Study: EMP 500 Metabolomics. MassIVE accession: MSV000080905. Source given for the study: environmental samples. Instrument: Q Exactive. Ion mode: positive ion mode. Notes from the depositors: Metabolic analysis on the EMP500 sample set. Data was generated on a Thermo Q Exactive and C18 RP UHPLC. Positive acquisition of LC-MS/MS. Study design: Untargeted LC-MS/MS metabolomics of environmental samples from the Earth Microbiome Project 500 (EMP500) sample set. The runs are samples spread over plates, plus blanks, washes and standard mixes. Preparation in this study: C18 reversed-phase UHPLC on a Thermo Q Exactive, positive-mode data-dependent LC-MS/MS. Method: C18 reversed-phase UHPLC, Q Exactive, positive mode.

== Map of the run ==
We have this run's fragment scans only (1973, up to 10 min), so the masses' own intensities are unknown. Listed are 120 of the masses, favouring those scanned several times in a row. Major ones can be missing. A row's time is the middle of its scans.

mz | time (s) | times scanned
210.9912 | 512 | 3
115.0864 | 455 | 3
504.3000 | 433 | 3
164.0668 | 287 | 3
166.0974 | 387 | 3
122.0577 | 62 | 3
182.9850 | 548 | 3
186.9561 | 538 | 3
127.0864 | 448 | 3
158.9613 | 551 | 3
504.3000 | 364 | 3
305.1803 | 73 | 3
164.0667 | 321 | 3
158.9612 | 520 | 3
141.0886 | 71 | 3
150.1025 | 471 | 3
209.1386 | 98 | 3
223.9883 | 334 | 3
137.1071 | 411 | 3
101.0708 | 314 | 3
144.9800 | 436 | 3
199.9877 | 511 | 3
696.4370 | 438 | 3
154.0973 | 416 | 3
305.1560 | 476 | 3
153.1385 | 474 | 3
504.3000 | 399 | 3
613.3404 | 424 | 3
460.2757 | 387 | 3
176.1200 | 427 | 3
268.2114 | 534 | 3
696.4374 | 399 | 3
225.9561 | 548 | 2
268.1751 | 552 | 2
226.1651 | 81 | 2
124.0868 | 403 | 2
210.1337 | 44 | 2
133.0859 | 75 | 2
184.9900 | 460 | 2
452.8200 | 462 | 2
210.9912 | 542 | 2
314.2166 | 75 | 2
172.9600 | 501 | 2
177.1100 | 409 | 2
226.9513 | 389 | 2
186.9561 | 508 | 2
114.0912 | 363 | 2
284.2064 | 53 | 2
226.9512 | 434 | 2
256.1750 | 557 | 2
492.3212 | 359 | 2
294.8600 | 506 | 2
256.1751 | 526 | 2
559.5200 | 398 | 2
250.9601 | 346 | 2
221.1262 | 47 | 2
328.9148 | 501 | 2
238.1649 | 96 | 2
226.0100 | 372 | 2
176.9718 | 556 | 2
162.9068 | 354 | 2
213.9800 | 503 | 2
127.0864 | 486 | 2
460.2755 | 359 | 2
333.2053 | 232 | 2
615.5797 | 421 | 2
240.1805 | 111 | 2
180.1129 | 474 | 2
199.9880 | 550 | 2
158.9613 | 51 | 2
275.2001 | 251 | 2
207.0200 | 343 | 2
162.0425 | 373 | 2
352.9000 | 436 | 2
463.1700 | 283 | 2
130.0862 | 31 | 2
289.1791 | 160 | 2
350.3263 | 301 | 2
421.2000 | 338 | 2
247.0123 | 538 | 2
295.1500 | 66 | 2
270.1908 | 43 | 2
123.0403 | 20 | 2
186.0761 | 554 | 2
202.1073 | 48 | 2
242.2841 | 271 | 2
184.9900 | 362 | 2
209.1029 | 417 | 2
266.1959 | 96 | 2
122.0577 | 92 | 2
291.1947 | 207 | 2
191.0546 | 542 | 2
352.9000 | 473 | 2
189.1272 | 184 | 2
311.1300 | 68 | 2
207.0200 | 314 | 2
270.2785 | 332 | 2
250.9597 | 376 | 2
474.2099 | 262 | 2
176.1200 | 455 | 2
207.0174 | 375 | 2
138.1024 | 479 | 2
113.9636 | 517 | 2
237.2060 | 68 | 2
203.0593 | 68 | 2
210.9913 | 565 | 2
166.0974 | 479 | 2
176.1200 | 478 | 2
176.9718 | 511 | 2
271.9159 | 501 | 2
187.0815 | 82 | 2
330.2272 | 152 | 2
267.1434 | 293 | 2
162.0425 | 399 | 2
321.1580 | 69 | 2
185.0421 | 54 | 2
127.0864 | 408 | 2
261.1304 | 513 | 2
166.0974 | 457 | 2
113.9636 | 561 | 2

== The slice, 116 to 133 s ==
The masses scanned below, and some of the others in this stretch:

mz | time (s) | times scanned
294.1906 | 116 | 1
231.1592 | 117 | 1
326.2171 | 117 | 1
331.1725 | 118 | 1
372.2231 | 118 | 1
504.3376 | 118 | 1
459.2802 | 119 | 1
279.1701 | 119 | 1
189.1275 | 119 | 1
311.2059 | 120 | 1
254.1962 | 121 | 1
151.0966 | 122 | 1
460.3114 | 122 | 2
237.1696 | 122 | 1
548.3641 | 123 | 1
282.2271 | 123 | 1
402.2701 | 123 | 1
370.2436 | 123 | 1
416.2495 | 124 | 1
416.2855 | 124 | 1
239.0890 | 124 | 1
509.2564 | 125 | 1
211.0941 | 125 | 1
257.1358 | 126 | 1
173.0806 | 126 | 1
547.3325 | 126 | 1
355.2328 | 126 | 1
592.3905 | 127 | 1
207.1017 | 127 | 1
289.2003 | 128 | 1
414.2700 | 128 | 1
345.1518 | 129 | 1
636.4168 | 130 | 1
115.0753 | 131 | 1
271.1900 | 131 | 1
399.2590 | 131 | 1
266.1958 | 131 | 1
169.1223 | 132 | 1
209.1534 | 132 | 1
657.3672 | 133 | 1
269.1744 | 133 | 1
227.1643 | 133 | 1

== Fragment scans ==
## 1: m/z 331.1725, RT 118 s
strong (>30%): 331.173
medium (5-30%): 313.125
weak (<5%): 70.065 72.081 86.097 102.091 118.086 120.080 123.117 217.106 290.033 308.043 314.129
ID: Composition C14H28NaO7+; not identified further. This ion alone may not settle the call.

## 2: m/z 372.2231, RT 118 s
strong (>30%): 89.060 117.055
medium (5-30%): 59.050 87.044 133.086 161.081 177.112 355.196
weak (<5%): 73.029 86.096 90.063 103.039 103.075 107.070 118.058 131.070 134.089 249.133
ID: [M+NH4]+ of C15H30O9, probably COC(=O)COCCOCCOCCOCCOCCOCCO. Likely class: Carboxylic acids and derivatives.
Peak formulas, by exact mass: 59.050 C3H7O+; 87.044 C4H7O2+; 89.060 C4H9O2+ (piece *CCOCCO); 117.055 C5H9O3+; 161.081 C7H13O4+; 177.112 C8H17O4+ (piece *CCOCCOCCOCCO); 355.196 C15H31O9+ loss of NH3
Possible structures for C15H30O9 [M+NH4]+ (probability): COC(=O)COCCOCCOCCOCCOCCOCCO: 0.73; O=C(O)CCOCCOCCOCCOCCOCCOCCO: 0.05; not listed: 0.22

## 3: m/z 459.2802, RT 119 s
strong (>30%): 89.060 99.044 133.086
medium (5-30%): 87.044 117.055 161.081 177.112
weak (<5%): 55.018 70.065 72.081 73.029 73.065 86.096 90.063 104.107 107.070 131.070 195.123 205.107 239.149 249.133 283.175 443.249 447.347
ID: [M+H]+ of C20H42O11, probably decaethylene glycol, OCCOCCOCCOCCOCCOCCOCCOCCOCCOCCO. Likely class: Organooxygen compounds.
Peak formulas, by exact mass: 73.029 C3H5O2+; 87.044 C4H7O2+; 89.060 C4H9O2+ (piece *CCOCCO); 99.044 C5H7O2+; 117.055 C5H9O3+; 161.081 C7H13O4+; 177.112 C8H17O4+ (piece *CCOCCOCCOCCO)
Possible structures for C20H42O11 [M+H]+ (probability): decaethylene glycol, OCCOCCOCCOCCOCCOCCOCCOCCOCCOCCO: 0.76; not listed: 0.24

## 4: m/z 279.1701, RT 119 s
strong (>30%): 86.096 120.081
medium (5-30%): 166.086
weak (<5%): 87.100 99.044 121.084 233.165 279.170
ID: Tentatively H-Leu-Phe-OH, CC(C)CC(N)C(=O)NC(Cc1ccccc1)C(=O)O or a related isomer (C15H22N2O3, [M+H]+). Likely class: Carboxylic acids and derivatives.
Peak formulas, by exact mass: 86.096 C5H12N+; 120.081 C8H10N+; 166.086 C9H12NO2+; 279.170 precursor

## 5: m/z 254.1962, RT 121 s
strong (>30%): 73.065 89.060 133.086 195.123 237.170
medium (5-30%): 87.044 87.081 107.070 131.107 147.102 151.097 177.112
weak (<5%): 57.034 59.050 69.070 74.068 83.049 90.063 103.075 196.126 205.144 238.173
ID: [M+NH4]+ of C11H24O5, probably 2-[2-[2-(2-propoxyethoxy)ethoxy]ethoxy]ethanol, CCCOCCOCCOCCOCCO. Likely class: Organooxygen compounds.
Peak formulas, by exact mass: 59.050 C3H7O+; 73.065 C4H9O+ (piece *COCCC); 87.044 C4H7O2+; 87.081 C5H11O+ (piece *CCOCCC); 89.060 C4H9O2+ (piece *CCOCCO); 107.070 C4H11O3+ (piece *OCCOCCO); 131.107 C7H15O2+ (piece *CCOCCOCCC); 151.097 C6H15O4+ (piece *OCCOCCOCCO); 177.112 C8H17O4+ (piece *CCOCCOCCOCCO); 195.123 C8H19O5+ (piece *OCCOCCOCCOCCO); 237.170 C11H25O5+ loss of NH3
Possible structures for C11H24O5 [M+NH4]+ (probability): 2-[2-[2-(2-propoxyethoxy)ethoxy]ethoxy]ethanol, CCCOCCOCCOCCOCCO: 0.73; not listed: 0.27

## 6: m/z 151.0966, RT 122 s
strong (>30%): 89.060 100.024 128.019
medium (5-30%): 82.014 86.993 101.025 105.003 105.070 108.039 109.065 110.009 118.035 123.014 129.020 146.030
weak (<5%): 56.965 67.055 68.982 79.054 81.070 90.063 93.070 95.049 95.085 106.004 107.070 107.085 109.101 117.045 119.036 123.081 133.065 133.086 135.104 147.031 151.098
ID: Composition C6H15O4+; not identified further. Some main peaks are unassigned, so the spectrum may be mixed.

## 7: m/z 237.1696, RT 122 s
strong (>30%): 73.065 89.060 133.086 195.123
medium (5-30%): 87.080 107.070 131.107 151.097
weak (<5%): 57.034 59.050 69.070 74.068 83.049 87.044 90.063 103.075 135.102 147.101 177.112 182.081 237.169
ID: Comes out with scan 5, and together they fit one molecule, C11H24O5, as [M+NH4]+ there and [M+H]+ here. The ion is then C11H25O5+.
Peak formulas, by exact mass: 59.050 C3H7O+; 69.070 C5H9+; 73.065 C4H9O+; 87.044 C4H7O2+; 87.080 C5H11O+; 89.060 C4H9O2+; 103.075 C5H11O2+; 107.070 C4H11O3+; 131.107 C7H15O2+; 151.097 C6H15O4+ loss of C5H10O; 177.112 C8H17O4+ loss of C3H8O; 195.123 C8H19O5+ loss of C3H6; 237.169 precursor

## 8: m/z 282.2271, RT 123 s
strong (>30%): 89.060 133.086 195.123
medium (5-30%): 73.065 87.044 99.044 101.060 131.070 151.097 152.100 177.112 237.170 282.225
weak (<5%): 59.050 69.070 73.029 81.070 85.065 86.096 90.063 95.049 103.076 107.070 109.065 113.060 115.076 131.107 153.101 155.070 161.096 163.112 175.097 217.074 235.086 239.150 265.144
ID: C13H32NO5+; most likely C13H28O5 as [M+NH4]+. No structure assigned.
Peak formulas, by exact mass: 59.050 C3H7O+; 73.065 C4H9O+; 87.044 C4H7O2+; 89.060 C4H9O2+; 99.044 C5H7O2+; 101.060 C5H9O2+; 131.070 C6H11O3+; 131.107 C7H15O2+; 151.097 C6H15O4+; 195.123 C8H19O5+ loss of C5H13N; 237.170 C11H25O5+ loss of C2H7N; 282.225 precursor

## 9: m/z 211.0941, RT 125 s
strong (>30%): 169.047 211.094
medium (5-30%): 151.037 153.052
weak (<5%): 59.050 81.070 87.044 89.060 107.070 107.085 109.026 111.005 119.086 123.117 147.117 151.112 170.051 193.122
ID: C9H16NaO4+; most likely C9H16O4 as [M+Na]+. No structure assigned.
Peak formulas, by exact mass: 111.005 C3H4NaO3+; 151.037 C6H8NaO3+ loss of C3H8O; 153.052 C6H10NaO3+ loss of C3H6O; 169.047 C6H10NaO4+ loss of C3H6; 211.094 precursor

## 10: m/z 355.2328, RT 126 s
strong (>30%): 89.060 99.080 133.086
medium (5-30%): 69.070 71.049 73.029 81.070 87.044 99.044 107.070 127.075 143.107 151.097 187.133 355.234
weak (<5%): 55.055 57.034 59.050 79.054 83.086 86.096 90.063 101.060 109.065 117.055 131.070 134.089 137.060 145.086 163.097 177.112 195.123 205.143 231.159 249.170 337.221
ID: C16H35O8+; most likely C16H34O8 as [M+H]+. No structure assigned. Likely class: Organooxygen compounds.
Peak formulas, by exact mass: 69.070 C5H9+; 71.049 C4H7O+; 73.029 C3H5O2+; 81.070 C6H9+; 83.086 C6H11+; 87.044 C4H7O2+; 89.060 C4H9O2+; 99.044 C5H7O2+; 99.080 C6H11O+; 107.070 C4H11O3+; 127.075 C7H11O2+; 143.107 C8H15O2+; 151.097 C6H15O4+; 187.133 C10H19O3+; 355.234 precursor
Possible structures for C16H34O8 [M+H]+ (probability): CCC(CO)(COCCOCCO)COCCOCCOCCO (in silico): 0.15; not listed: 0.85

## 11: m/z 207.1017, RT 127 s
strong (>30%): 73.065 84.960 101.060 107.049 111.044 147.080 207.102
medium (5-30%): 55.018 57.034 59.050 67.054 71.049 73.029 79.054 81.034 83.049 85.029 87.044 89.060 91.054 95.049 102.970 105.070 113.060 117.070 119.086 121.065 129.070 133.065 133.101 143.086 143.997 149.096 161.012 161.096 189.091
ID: Composition C12H15O3+; not identified further.
Peak formulas, by exact mass: 55.018 C3H3O+; 57.034 C3H5O+; 59.050 C3H7O+; 67.054 C5H7+; 71.049 C4H7O+; 73.029 C3H5O2+; 73.065 C4H9O+; 79.054 C6H7+; 81.034 C5H5O+; 83.049 C5H7O+; 85.029 C4H5O2+; 87.044 C4H7O2+; 91.054 C7H7+; 95.049 C6H7O+; 101.060 C5H9O2+; 105.070 C8H9+; 107.049 C7H7O+; 111.044 C6H7O2+ loss of C6H8O; 113.060 C6H9O2+ loss of C6H6O; 117.070 C9H9+ loss of C3H6O3; 119.086 C9H11+ loss of C3H4O3; 121.065 C8H9O+ loss of C4H6O2; 129.070 C10H9+ loss of C2H6O3; 133.065 C9H9O+ loss of C3H6O2; 143.086 C11H11+ loss of CH2O2 + H2O; 147.080 C10H11O+ loss of C2H4O2; 149.096 C10H13O+ loss of C2H2O2; 161.096 C11H13O+ loss of CH2O2; 189.091 C12H13O2+ loss of H2O; 207.102 precursor

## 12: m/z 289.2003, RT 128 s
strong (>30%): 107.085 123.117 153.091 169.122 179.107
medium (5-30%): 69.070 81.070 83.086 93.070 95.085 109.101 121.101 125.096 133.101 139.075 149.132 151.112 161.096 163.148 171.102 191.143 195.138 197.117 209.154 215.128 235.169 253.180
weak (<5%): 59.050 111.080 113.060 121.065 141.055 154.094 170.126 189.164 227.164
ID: C15H29O5+; most likely C15H28O5 as [M+H]+. No structure assigned.
Peak formulas, by exact mass: 59.050 C3H7O+; 69.070 C5H9+; 81.070 C6H9+; 83.086 C6H11+; 93.070 C7H9+; 95.085 C7H11+; 107.085 C8H11+; 109.101 C8H13+; 111.080 C7H11O+; 121.065 C8H9O+; 121.101 C9H13+; 123.117 C9H15+; 125.096 C8H13O+; 139.075 C8H11O2+; 149.132 C11H17+; 151.112 C10H15O+; 153.091 C9H13O2+; 163.148 C12H19+; 169.122 C10H17O2+; 171.102 C9H15O3+; 189.164 C14H21+; 191.143 C13H19O+; 195.138 C12H19O2+; 209.154 C13H21O2+; 215.128 C11H19O4+ loss of C4H10O; 235.169 C15H23O2+ loss of 3 H2O; 253.180 C15H25O3+ loss of 2 H2O

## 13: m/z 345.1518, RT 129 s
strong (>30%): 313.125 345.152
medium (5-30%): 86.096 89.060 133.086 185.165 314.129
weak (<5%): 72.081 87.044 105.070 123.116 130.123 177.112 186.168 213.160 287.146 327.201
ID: Best ion formula, uncertain: C14H26NaO8+.
Peak formulas, by exact mass: 89.060 C4H9O2+; 313.125 C13H22NaO7+ loss of CH4O; 345.152 precursor

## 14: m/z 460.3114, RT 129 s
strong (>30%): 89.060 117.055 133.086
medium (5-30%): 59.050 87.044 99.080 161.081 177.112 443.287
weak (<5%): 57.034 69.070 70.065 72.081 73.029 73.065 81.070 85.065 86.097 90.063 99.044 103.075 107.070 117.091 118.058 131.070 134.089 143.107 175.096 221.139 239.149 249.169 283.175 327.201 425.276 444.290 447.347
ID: C20H46NO10+; most likely C20H42O10 as [M+NH4]+. No structure assigned. Likely class: Organooxygen compounds.
Peak formulas, by exact mass: 59.050 C3H7O+; 81.070 C6H9+; 87.044 C4H7O2+; 89.060 C4H9O2+; 99.080 C6H11O+; 117.055 C5H9O3+; 131.070 C6H11O3+; 161.081 C7H13O4+; 177.112 C8H17O4+; 327.201 C14H31O8+; 443.287 C20H43O10+ loss of NH3

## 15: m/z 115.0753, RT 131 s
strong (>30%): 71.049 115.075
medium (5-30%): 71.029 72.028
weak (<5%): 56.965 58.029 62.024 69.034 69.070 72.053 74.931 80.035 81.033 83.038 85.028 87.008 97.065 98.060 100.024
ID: C6H11O2+; most likely C6H10O2 as [M+H]+. No structure assigned.

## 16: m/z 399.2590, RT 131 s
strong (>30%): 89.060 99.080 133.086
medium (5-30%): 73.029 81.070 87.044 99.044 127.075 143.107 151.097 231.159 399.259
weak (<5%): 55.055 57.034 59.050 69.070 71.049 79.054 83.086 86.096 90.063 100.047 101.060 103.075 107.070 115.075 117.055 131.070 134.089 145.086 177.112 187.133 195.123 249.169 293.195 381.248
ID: C18H39O9+; most likely C18H38O9 as [M+H]+. No structure assigned. Likely class: Organooxygen compounds.
Peak formulas, by exact mass: 73.029 C3H5O2+; 81.070 C6H9+; 87.044 C4H7O2+; 89.060 C4H9O2+; 99.044 C5H7O2+; 99.080 C6H11O+; 107.070 C4H11O3+; 127.075 C7H11O2+; 143.107 C8H15O2+; 151.097 C6H15O4+; 177.112 C8H17O4+; 187.133 C10H19O3+; 249.169 C12H25O5+; 399.259 precursor
Possible structures for C18H38O9 [M+H]+ (probability): CCC(CO)(COCCOCCOCCO)COCCOCCOCCO (in silico): 0.08; CCC(COCCOCCO)(COCCOCCO)COCCOCCO: 0.05; not listed: 0.87

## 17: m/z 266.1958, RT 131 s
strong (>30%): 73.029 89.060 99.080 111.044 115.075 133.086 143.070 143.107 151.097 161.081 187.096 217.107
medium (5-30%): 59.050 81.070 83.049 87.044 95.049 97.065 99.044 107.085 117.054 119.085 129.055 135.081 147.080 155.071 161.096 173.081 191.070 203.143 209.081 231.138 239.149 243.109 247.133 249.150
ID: Best ion formula, uncertain: C12H28NO5+.
Peak formulas, by exact mass: 59.050 C3H7O+; 73.029 C3H5O2+; 81.070 C6H9+; 83.049 C5H7O+; 87.044 C4H7O2+; 89.060 C4H9O2+; 95.049 C6H7O+; 97.065 C6H9O+; 99.044 C5H7O2+; 99.080 C6H11O+; 107.085 C8H11+; 111.044 C6H7O2+; 115.075 C6H11O2+; 117.054 C5H9O3+; 119.085 C9H11+; 129.055 C6H9O3+; 135.081 C9H11O+; 143.070 C7H11O3+; 143.107 C8H15O2+; 151.097 C6H15O4+

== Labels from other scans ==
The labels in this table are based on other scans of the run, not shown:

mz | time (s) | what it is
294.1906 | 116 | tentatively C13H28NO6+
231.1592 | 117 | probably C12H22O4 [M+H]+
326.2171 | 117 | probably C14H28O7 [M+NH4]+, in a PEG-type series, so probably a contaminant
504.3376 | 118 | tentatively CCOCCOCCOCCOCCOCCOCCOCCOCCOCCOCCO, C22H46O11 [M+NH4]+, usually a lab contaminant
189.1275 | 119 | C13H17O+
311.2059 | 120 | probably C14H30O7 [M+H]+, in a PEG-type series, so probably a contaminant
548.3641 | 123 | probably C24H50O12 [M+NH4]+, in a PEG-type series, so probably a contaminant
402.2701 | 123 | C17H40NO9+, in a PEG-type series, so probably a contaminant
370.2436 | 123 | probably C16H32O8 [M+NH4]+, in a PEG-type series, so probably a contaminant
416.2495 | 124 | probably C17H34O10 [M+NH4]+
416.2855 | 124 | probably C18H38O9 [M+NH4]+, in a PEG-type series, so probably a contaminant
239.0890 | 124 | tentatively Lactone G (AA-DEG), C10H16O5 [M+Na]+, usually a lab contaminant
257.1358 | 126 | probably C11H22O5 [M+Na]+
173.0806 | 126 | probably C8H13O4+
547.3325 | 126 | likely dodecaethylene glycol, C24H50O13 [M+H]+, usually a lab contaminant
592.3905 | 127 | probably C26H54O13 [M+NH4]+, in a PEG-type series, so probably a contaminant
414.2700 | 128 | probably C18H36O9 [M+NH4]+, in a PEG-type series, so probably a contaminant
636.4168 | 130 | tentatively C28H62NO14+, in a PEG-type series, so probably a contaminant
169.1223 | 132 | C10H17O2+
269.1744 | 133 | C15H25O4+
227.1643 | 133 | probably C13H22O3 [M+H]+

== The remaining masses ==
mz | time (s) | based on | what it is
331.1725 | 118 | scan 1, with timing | probably [M+Na]+ of the molecule that gives 326.2171 (C14H28O7), in a PEG-type series, so probably a contaminant
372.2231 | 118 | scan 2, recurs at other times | likely COC(=O)COCCOCCOCCOCCOCCOCCO, C15H30O9 [M+NH4]+, usually a lab contaminant (perhaps background, or a peak's tail)
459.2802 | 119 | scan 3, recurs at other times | likely decaethylene glycol, C20H42O11 [M+H]+, usually a lab contaminant (perhaps background, or a peak's tail)
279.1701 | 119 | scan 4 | tentatively H-Leu-Phe-OH or an isomer, C15H22N2O3 [M+H]+
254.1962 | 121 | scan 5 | likely 2-[2-[2-(2-propoxyethoxy)ethoxy]ethoxy]ethanol, C11H24O5 [M+NH4]+, usually a lab contaminant
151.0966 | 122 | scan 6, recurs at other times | probably C6H15O4+ (the spectrum may be mixed) (perhaps background, or a peak's tail)
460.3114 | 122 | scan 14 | probably C20H42O10 [M+NH4]+, in a PEG-type series, so probably a contaminant
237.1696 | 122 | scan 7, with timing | probably [M+H]+ of the molecule that gives 254.1962 (C11H24O5), usually a lab contaminant
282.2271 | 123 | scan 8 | probably C13H28O5 [M+NH4]+
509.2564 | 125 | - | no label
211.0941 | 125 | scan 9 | probably C9H16O4 [M+Na]+
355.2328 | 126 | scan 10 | probably C16H34O8 [M+H]+, in a PEG-type series, so probably a contaminant
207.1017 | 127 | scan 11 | C12H15O3+
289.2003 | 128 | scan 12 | probably C15H28O5 [M+H]+
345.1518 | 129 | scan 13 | tentatively C14H26NaO8+
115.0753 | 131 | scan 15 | probably C6H10O2 [M+H]+
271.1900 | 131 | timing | probably [M+H-H2O]+ of the molecule that gives 289.2003 (C15H28O5)
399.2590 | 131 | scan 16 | probably C18H38O9 [M+H]+, in a PEG-type series, so probably a contaminant
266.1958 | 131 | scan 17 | tentatively C12H28NO5+
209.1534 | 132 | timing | probably [M+H-H2O]+ of the molecule that gives 227.1643 (C13H22O3)
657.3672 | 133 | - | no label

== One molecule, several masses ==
- At 117 s, 2 masses probably come from one molecule, C14H28O7, in a PEG-type series, so probably a contaminant: 326.2171 [M+NH4]+ and 331.1725 [M+Na]+.
- At 121 s, 2 masses probably come from one molecule, likely 2-[2-[2-(2-propoxyethoxy)ethoxy]ethoxy]ethanol (C11H24O5), usually a lab contaminant: 254.1962 [M+NH4]+ and 237.1696 [M+H]+.
- At 128 s, 2 masses probably come from one molecule, C15H28O5: 289.2003 [M+H]+ and 271.1900 [M+H-H2O]+.
- At 133 s, 2 masses probably come from one molecule, C13H22O3: 227.1643 [M+H]+ and 209.1534 [M+H-H2O]+.